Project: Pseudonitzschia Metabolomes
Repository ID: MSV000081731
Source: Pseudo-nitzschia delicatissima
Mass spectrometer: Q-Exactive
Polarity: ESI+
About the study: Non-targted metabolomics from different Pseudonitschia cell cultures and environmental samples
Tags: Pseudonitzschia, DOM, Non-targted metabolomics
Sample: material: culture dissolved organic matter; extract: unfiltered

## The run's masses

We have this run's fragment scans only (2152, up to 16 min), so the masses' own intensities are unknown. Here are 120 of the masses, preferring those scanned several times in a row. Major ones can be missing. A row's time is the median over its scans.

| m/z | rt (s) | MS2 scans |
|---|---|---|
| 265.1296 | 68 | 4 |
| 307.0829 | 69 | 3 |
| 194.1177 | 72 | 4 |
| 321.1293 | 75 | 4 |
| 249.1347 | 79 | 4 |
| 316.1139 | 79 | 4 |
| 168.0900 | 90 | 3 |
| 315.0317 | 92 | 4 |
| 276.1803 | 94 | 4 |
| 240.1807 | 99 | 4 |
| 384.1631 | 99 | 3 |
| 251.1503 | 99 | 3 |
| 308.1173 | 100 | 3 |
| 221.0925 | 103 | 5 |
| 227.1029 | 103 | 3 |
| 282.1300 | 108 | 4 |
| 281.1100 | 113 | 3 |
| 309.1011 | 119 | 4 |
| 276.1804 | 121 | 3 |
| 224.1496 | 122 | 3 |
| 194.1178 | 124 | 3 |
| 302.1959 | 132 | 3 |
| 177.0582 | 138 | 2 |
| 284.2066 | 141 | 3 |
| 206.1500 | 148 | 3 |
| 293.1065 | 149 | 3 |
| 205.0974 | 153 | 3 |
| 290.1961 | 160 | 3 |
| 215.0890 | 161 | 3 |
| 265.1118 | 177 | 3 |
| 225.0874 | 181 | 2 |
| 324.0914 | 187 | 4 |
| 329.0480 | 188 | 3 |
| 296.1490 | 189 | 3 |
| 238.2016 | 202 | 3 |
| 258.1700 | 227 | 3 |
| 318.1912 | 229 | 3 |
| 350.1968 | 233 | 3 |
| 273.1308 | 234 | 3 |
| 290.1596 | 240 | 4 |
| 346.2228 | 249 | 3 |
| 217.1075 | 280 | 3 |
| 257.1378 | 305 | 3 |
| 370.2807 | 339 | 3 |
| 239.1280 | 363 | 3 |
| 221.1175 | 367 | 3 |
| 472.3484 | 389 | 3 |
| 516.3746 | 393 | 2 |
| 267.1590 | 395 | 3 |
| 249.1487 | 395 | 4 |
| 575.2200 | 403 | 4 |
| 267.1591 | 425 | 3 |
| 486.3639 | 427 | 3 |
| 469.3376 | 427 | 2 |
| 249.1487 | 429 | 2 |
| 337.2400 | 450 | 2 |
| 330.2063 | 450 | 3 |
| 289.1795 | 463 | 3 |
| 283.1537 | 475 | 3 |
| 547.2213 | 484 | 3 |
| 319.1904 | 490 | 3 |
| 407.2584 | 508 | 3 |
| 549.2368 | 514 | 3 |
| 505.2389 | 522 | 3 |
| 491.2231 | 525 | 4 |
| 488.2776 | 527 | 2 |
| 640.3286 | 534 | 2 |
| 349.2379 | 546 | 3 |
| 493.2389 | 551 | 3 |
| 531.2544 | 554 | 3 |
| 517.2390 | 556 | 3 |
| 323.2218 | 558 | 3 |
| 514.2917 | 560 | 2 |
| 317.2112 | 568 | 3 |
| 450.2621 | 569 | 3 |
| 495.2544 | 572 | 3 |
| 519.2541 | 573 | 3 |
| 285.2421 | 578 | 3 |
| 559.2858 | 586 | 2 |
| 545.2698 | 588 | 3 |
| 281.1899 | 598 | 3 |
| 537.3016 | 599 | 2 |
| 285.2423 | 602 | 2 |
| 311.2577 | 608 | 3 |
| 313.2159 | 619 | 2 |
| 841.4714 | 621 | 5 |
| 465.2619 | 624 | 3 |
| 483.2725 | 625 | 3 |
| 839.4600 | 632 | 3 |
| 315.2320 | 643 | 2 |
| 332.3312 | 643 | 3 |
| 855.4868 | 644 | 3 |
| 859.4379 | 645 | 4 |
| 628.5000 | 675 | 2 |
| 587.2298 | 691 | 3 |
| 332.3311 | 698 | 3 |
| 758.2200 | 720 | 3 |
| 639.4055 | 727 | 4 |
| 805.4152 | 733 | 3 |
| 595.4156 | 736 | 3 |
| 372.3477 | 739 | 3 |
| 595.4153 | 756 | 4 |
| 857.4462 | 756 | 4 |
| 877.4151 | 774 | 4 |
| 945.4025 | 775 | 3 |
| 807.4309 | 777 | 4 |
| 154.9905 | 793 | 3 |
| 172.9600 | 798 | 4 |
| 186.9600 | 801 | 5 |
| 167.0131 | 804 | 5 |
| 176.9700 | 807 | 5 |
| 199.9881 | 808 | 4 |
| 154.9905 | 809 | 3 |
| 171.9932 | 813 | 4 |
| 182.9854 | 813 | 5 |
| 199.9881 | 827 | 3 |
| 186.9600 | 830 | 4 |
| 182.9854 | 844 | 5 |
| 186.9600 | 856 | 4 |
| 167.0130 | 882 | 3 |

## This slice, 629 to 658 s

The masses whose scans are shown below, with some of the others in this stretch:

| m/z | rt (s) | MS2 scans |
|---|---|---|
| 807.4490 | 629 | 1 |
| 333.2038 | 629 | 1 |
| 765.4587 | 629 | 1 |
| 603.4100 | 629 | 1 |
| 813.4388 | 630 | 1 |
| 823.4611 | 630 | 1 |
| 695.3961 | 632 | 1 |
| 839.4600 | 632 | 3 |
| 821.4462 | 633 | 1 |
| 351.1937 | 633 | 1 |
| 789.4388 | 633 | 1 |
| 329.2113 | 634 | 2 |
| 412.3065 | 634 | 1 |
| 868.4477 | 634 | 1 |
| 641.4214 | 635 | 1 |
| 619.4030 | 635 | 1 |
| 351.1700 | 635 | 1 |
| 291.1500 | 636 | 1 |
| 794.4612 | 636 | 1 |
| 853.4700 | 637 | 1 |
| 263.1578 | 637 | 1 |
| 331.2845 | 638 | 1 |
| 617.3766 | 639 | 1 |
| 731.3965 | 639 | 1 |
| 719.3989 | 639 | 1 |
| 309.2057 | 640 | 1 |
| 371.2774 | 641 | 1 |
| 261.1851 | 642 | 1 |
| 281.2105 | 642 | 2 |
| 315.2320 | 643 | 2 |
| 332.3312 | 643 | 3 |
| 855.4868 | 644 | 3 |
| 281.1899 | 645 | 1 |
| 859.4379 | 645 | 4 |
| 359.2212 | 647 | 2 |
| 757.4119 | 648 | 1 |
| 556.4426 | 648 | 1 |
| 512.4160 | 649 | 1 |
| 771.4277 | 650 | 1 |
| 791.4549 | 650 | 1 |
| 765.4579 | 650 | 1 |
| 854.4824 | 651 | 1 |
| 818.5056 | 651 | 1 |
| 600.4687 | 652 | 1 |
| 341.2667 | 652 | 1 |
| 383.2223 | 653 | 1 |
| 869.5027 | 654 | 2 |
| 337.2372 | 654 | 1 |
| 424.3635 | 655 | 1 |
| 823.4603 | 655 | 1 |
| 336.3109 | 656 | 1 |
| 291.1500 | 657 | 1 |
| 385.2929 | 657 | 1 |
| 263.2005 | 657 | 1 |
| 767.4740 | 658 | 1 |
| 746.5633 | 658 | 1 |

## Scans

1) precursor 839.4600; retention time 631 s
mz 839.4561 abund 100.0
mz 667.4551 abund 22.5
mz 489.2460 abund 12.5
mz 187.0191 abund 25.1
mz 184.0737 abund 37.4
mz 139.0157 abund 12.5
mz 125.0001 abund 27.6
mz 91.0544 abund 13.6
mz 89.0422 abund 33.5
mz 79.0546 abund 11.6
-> Small ions: 91.0544 C7H7+, 79.0546 C6H7+. Possible markers: 91.0544 (benzyl or tropylium).

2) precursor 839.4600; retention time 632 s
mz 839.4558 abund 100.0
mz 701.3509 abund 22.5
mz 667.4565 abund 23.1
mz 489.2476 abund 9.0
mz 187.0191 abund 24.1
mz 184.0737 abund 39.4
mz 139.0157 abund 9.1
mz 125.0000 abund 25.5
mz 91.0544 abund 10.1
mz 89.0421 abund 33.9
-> Small ions: 91.0544 C7H7+. Possible markers: 91.0544 (benzyl or tropylium).

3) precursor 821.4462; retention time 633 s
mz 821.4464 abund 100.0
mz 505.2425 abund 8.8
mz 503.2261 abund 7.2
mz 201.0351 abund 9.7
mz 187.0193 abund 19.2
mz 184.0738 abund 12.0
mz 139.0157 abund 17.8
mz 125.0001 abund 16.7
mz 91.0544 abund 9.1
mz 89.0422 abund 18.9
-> Small ions: 91.0544 C7H7+. Possible markers: 91.0544 (benzyl or tropylium).

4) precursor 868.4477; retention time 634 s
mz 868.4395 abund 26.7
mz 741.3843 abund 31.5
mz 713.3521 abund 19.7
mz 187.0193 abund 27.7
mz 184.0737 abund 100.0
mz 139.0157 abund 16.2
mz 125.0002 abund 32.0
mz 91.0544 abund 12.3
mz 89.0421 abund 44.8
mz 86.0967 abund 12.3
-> Small ions: 91.0544 C7H7+, 86.0967 C5H12N+.

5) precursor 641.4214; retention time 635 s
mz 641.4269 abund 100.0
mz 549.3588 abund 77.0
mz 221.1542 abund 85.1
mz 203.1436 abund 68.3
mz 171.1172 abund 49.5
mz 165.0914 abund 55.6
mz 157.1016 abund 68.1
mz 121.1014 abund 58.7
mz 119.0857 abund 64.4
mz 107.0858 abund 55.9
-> Tentative formulas, best first: C42H57O5+, score 0.63. The first would be C42H56O5 as [M+H]+. Assuming C42H57O5+: assigned product ions: 549.3588 C35H49O5+, 221.1542 C14H21O2+, 203.1436 C14H19O+, 171.1172 C13H15+, 165.0914 C10H13O2+, 157.1016 C12H13+, 121.1014 C9H13+, 119.0857 C9H11+, 107.0858 C8H11+.

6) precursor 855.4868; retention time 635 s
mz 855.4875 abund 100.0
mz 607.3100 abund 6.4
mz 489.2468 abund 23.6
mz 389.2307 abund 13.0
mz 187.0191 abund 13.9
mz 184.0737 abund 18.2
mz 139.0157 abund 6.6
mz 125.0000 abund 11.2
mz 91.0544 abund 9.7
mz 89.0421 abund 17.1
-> Small ions: 91.0544 C7H7+. Possible markers: 91.0544 (benzyl or tropylium).

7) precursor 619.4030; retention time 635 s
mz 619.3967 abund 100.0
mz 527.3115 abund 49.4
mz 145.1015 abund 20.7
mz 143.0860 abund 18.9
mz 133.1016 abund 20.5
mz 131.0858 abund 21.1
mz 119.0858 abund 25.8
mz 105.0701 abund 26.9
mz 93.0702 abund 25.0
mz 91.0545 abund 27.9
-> Small ions: 145.1015 C11H13+, 143.0860 C11H11+, 133.1016 C10H13+, 131.0858 C10H11+, 119.0858 C9H11+, 105.0701 C8H9+, 93.0702 C7H9+, 91.0545 C7H7+. Possible markers: 91.0545 (benzyl or tropylium).

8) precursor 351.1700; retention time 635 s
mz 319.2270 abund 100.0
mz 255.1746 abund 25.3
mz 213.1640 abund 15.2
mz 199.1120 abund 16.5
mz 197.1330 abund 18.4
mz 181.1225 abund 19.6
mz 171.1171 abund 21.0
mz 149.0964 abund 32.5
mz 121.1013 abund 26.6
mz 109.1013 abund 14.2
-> Small ions: 171.1171 C13H15+, 149.0964 C10H13O+, 121.1013 C9H13+, 109.1013 C8H13+.

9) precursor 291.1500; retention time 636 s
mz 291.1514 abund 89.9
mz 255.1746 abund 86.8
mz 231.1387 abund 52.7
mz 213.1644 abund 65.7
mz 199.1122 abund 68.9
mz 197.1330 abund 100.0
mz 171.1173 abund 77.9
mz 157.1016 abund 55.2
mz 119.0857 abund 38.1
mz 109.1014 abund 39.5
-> Precursor loses HCl to 255.1746. Small ions: 171.1173 C13H15+, 157.1016 C12H13+, 119.0857 C9H11+, 109.1014 C8H13+.

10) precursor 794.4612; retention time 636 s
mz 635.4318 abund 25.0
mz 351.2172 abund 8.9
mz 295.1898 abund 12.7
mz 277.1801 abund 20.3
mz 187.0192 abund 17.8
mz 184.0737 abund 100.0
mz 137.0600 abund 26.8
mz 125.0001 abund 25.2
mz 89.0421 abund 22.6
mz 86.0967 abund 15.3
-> A weak lead: PS 36:7;O, C42H68NO11P, [M+H]+.
Fragment ions:
86.0967 C5H12N+
125.0001 C2H6O4P+
137.0600 C8H9O2+
184.0737 C5H15NO4P+
277.1801 C17H25O3+
295.1898 C17H27O4+
351.2172 C20H31O5+
635.4318 C40H59O6+

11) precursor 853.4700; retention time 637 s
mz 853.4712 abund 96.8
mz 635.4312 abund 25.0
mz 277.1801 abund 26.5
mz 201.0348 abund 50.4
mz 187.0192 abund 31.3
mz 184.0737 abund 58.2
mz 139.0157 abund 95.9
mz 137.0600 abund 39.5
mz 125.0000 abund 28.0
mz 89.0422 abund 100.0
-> Unknown.

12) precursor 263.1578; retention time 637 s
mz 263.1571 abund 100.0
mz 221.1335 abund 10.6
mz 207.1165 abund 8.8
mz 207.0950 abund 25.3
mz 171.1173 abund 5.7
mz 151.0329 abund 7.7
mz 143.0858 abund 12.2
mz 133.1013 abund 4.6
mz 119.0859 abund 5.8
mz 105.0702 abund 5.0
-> Best ion formula, uncertain: C15H23N2S+. This spectrum alone may not be enough to confirm it.
Fragment ions:
105.0702 C8H9+
119.0859 C9H11+
133.1013 C10H13+
143.0858 C11H11+
151.0329 C7H7N2S+
171.1173 C13H15+ (C2H8N2S lost)
207.0950 C11H15N2S+ (C4H8 lost)
263.1571 precursor
Chance of each structure for C15H22N2S [M+H]+:
N,N-dibutyl-1,3-benzothiazol-2-amine, CCCCN(CCCC)c1nc2ccccc2s1 (0.28)
none of these (0.72)

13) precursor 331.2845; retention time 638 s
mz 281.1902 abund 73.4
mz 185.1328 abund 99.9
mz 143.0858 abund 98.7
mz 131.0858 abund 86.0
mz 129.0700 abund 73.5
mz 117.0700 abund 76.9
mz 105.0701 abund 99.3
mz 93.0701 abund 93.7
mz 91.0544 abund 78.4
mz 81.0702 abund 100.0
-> Best ion formula, uncertain: C19H39O4+.
Fragment ions:
81.0702 C6H9+
91.0544 C7H7+
93.0701 C7H9+
105.0701 C8H9+
117.0700 C9H9+
131.0858 C10H11+

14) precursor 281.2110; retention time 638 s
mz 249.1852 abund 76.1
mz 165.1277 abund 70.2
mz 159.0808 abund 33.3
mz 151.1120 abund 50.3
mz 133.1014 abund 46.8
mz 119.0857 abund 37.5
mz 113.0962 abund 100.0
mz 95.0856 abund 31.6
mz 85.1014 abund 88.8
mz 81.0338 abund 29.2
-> C17H29O3+; most likely C17H28O3 as [M+H]+. No structure assigned. Likely class: Fatty Acyls.
Fragment ions:
81.0338 C5H5O+
85.1014 C6H13+
95.0856 C7H11+
113.0962 C7H13O+
119.0857 C9H11+
133.1014 C10H13+
151.1120 C10H15O+
165.1277 C11H17O+
249.1852 C16H25O2+ (CH4O lost)

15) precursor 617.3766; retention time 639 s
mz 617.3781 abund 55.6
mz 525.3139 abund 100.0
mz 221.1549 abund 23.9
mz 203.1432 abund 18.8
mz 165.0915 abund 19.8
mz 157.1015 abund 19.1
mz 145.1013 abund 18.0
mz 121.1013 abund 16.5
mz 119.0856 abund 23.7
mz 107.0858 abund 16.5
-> Small ions: 165.0915 C10H13O2+, 157.1015 C12H13+, 145.1013 C11H13+, 121.1013 C9H13+, 119.0856 C9H11+, 107.0858 C8H11+.

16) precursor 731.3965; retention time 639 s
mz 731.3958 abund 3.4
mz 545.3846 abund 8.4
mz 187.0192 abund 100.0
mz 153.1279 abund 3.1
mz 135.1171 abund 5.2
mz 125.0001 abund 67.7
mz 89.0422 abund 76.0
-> Small ions: 135.1171 C10H15+. Tentative formulas, best first: C42H60NaO7S+, score 0.10.

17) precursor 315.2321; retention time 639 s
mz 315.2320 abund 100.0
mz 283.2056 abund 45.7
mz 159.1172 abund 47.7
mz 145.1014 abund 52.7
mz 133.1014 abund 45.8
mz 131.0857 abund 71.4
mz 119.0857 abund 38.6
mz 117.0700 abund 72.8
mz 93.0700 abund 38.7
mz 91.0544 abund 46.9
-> A weak lead: FA 20:5;O methyl ester, C21H32O3, [M+H-H2O]+.
Fragment ions:
91.0544 C7H7+
93.0700 C7H9+
117.0700 C9H9+
119.0857 C9H11+
131.0857 C10H11+
133.1014 C10H13+
145.1014 C11H13+
159.1172 C12H15+
283.2056 C20H27O+ (CH4O lost)
315.2320 precursor

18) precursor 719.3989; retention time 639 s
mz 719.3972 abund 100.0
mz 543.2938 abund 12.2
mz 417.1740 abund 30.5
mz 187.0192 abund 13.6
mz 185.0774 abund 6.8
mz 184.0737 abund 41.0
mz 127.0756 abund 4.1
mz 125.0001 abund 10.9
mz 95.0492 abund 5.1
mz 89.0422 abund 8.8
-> Small ions: 127.0756 C7H11O2+, 95.0492 C6H7O+.

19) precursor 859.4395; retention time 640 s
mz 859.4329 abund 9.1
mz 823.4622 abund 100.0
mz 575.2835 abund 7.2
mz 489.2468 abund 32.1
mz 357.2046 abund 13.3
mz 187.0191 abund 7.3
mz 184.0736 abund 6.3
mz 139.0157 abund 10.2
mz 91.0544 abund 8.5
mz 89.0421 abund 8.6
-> Precursor loses HCl to 823.4622. Small ions: 91.0544 C7H7+.

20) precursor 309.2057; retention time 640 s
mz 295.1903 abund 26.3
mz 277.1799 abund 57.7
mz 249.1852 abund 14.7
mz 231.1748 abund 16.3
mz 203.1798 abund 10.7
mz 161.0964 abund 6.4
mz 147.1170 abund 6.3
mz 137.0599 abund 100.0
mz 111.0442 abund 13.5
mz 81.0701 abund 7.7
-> C18H29O4+; most likely C18H28O4 as [M+H]+. No structure assigned.
Fragment ions:
81.0701 C6H9+
111.0442 C6H7O2+
137.0599 C8H9O2+
147.1170 C11H15+
161.0964 C11H13O+
203.1798 C15H23+
231.1748 C16H23O+ (C2H6O3 lost)
249.1852 C16H25O2+ (C2H4O2 lost)
277.1799 C17H25O3+ (CH4O lost)
295.1903 C17H27O4+ (CH2 lost)

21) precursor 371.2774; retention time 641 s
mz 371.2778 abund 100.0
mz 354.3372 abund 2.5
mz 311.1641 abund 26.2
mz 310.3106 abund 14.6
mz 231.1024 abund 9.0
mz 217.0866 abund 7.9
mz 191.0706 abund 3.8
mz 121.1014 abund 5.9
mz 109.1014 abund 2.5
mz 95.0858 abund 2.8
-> The ion is C19H40NaO5+. This ion alone may not settle the call.

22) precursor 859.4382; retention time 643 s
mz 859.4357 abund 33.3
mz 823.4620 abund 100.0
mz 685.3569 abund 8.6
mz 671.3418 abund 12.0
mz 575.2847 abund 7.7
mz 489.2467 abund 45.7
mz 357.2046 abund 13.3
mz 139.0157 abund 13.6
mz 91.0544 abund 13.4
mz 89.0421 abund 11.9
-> Precursor loses HCl to 823.4620. Small ions: 91.0544 C7H7+.

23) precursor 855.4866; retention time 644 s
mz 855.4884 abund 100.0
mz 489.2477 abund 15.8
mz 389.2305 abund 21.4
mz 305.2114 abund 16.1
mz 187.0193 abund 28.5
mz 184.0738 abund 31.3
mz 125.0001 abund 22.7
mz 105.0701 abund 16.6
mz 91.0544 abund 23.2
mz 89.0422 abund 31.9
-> Small ions: 105.0701 C8H9+, 91.0544 C7H7+. Possible markers: 91.0544 (benzyl or tropylium).

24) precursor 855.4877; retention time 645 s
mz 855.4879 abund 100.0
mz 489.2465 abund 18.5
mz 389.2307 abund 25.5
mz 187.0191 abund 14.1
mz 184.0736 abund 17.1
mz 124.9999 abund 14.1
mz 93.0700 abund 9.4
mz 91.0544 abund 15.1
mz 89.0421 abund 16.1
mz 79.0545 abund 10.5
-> Small ions: 93.0700 C7H9+, 91.0544 C7H7+, 79.0545 C6H7+. Possible markers: 91.0544 (benzyl or tropylium).

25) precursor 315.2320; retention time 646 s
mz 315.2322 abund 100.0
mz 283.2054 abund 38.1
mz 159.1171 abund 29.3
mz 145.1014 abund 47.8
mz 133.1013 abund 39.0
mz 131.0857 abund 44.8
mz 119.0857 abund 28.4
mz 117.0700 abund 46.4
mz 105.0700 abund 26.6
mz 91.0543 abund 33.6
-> A weak lead: FA 20:5;O methyl ester, C21H32O3, [M+H-H2O]+.
Fragment ions:
91.0543 C7H7+
105.0700 C8H9+
117.0700 C9H9+
119.0857 C9H11+
131.0857 C10H11+
133.1013 C10H13+
145.1014 C11H13+
159.1171 C12H15+
283.2054 C20H27O+ (CH4O lost)
315.2322 precursor

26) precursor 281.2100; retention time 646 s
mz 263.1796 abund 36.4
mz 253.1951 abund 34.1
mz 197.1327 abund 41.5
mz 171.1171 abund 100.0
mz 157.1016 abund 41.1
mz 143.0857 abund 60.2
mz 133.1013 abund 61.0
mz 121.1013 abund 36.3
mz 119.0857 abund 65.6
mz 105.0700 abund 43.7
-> C17H29O3+; most likely C17H28O3 as [M+H]+. No structure assigned.
Fragment ions:
105.0700 C8H9+
119.0857 C9H11+
121.1013 C9H13+
133.1013 C10H13+
143.0857 C11H11+
197.1327 C15H17+

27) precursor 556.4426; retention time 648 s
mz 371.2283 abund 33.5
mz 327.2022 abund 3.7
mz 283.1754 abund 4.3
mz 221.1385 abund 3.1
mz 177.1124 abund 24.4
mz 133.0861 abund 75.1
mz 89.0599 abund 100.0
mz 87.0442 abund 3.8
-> [M+NH4]+ of C28H58O9; probably Octaethylene glycol monododecyl ether, CCCCCCCCCCCCOCCOCCOCCOCCOCCOCCOCCOCCO or a near isomer. Likely class: Organooxygen compounds.
Fragment ions:
89.0599 C4H9O2+
133.0861 C6H13O3+
177.1124 C8H17O4+
283.1754 C12H27O7+
371.2283 C16H35O9+

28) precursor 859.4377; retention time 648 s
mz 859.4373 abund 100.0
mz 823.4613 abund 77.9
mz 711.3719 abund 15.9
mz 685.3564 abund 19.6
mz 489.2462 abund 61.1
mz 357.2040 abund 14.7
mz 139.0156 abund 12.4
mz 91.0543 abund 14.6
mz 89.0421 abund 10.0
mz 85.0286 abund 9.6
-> Precursor loses HCl to 823.4613. Small ions: 91.0543 C7H7+, 85.0286 C4H5O2+. Possible markers: 91.0543 (benzyl or tropylium).

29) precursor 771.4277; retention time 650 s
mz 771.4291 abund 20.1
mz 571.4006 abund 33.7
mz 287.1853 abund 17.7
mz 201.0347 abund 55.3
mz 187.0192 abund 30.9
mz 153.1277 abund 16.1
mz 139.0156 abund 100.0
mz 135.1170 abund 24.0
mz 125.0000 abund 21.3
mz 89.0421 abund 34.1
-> Small ions: 153.1277 C10H17O+, 135.1170 C10H15+.

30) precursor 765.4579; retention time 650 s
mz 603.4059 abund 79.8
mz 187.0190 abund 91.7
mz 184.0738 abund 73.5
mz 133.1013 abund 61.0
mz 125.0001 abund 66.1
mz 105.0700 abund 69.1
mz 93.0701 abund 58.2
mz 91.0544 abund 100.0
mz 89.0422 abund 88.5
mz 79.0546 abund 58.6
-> Precursor loses C6H10O5 to 603.4059. Small ions: 133.1013 C10H13+, 105.0700 C8H9+, 93.0701 C7H9+, 91.0544 C7H7+, 79.0546 C6H7+. Possible markers: 91.0544 (benzyl or tropylium).

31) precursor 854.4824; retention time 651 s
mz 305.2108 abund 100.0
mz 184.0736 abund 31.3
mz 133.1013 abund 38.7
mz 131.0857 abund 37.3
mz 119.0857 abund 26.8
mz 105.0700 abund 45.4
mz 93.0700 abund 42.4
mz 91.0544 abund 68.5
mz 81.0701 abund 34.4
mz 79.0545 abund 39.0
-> Small ions: 133.1013 C10H13+, 131.0857 C10H11+, 119.0857 C9H11+, 105.0700 C8H9+, 93.0700 C7H9+, 91.0544 C7H7+, 81.0701 C6H9+, 79.0545 C6H7+. Possible markers: 91.0544 (benzyl or tropylium).

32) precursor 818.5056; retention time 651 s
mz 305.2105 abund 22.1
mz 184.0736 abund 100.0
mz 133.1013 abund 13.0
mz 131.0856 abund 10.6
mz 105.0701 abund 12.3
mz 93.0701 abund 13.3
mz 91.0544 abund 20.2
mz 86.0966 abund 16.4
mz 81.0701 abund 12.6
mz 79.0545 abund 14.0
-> Small ions: 133.1013 C10H13+, 131.0856 C10H11+, 105.0701 C8H9+, 93.0701 C7H9+, 91.0544 C7H7+, 86.0966 C5H12N+, 81.0701 C6H9+, 79.0545 C6H7+. Possible markers: 91.0544 (benzyl or tropylium).

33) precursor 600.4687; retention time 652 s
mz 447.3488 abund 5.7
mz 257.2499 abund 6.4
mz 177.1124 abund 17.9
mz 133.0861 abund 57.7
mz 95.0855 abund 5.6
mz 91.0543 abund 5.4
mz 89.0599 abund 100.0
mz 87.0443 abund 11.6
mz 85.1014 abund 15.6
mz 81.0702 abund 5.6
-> [M+NH4]+ of C30H62O10; probably Polidocanol, CCCCCCCCCCCCOCCOCCOCCOCCOCCOCCOCCOCCOCCO or a near isomer.
Fragment ions:
81.0702 C6H9+
85.1014 C6H13+
87.0443 C4H7O2+
89.0599 C4H9O2+
91.0543 C7H7+
95.0855 C7H11+
133.0861 C6H13O3+
177.1124 C8H17O4+
Chance of each structure for C30H62O10 [M+NH4]+:
Polidocanol, CCCCCCCCCCCCOCCOCCOCCOCCOCCOCCOCCOCCOCCO (0.27)
none of these (0.73)

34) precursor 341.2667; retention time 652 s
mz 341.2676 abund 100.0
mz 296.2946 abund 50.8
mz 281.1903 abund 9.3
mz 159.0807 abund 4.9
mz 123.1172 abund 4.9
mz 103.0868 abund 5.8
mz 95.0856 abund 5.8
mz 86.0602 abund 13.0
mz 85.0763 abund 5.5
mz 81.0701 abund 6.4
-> The ion is C18H38NaO4+. This ion alone may not settle the call.

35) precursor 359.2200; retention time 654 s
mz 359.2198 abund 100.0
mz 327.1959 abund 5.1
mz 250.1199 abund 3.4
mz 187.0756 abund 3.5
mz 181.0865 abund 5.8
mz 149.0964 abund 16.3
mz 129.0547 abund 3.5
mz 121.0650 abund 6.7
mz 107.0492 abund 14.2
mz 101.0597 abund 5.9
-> C20H32NaO4+; most likely C20H32O4 as [M+Na]+. No structure assigned. This ion alone may not settle the call.
Fragment ions:
101.0597 C5H9O2+
107.0492 C7H7O+
121.0650 C8H9O+
129.0547 C6H9O3+
149.0964 C10H13O+
181.0865 C10H13O3+
187.0756 C12H11O2+
359.2198 precursor

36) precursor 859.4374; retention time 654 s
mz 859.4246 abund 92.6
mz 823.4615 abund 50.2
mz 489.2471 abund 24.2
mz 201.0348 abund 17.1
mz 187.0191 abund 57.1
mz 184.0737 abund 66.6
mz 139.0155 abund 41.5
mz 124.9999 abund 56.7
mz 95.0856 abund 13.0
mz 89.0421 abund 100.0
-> Precursor loses HCl to 823.4615. Small ions: 95.0856 C7H11+.

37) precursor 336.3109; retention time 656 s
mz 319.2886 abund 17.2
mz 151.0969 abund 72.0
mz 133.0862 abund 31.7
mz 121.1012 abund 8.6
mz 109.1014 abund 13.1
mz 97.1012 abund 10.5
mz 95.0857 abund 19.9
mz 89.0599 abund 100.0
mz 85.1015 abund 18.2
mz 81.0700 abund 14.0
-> [M+NH4]+ of C18H38O4; probably Triethylene Glycol Monododecyl Ether, CCCCCCCCCCCCOCCOCCOCCO or a near isomer.
Fragment ions:
81.0700 C6H9+
85.1015 C6H13+
95.0857 C7H11+
97.1012 C7H13+
109.1014 C8H13+
121.1012 C9H13+
151.0969 C6H15O4+

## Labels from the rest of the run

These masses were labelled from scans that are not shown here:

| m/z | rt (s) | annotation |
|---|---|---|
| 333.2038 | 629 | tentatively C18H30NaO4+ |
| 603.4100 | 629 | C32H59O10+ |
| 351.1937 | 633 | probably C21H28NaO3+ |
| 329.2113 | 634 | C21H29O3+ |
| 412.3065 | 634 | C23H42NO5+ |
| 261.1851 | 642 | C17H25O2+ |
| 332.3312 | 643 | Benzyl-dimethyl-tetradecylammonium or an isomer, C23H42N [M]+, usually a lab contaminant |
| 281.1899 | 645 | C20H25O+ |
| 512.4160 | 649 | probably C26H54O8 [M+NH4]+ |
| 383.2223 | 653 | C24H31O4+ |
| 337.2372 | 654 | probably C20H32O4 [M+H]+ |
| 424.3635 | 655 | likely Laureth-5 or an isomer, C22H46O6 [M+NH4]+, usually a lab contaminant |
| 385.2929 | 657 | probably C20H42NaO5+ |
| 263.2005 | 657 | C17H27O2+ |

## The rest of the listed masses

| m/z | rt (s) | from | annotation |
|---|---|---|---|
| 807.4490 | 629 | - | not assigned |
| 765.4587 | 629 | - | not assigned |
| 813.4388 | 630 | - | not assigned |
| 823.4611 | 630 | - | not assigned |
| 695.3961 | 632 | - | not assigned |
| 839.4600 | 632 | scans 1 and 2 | not assigned |
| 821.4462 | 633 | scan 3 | not assigned |
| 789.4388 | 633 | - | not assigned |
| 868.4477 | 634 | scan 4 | not assigned |
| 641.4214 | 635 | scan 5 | not assigned |
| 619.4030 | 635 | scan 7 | not assigned |
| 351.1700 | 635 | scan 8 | not assigned |
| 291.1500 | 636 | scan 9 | not assigned |
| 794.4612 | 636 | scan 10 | tentatively PS 36:7;O, C42H68NO11P [M+H]+ |
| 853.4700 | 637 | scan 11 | not assigned |
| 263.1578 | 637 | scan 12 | tentatively C15H23N2S+ |
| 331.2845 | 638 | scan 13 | tentatively C19H39O4+ |
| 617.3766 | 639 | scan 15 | not assigned |
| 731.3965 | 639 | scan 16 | not assigned |
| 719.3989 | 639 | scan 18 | not assigned |
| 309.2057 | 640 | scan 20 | probably C18H28O4 [M+H]+ |
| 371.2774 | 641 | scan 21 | probably C19H40NaO5+ |
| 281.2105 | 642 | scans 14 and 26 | probably C17H28O3 [M+H]+ |
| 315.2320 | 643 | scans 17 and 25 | tentatively FA 20:5;O methyl ester, C21H32O3 [M+H-H2O]+ |
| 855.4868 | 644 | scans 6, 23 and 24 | not assigned |
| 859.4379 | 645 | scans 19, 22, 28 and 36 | not assigned |
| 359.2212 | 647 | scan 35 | probably C20H32O4 [M+Na]+ |
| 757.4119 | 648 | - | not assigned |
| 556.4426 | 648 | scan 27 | likely Octaethylene glycol monododecyl ether or an isomer, C28H58O9 [M+NH4]+, usually a lab contaminant |
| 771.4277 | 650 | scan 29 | not assigned |
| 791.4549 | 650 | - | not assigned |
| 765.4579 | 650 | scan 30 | not assigned |
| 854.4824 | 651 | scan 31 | not assigned |
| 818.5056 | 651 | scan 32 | not assigned |
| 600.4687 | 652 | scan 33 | likely Polidocanol or an isomer, C30H62O10 [M+NH4]+, usually a lab contaminant |
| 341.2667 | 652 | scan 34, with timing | probably [M+Na]+ of the molecule that gives 336.3109 (likely Triethylene Glycol Monododecyl Ether or an isomer), usually a lab contaminant |
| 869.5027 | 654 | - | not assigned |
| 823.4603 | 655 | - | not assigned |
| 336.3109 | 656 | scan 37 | likely Triethylene Glycol Monododecyl Ether or an isomer, C18H38O4 [M+NH4]+, usually a lab contaminant |
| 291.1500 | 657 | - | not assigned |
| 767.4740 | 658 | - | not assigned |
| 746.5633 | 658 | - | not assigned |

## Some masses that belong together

- At 656 s, 2 masses probably come from one molecule, likely Triethylene Glycol Monododecyl Ether or an isomer (C18H38O4), usually a lab contaminant: 336.3109 [M+NH4]+ and 341.2667 [M+Na]+.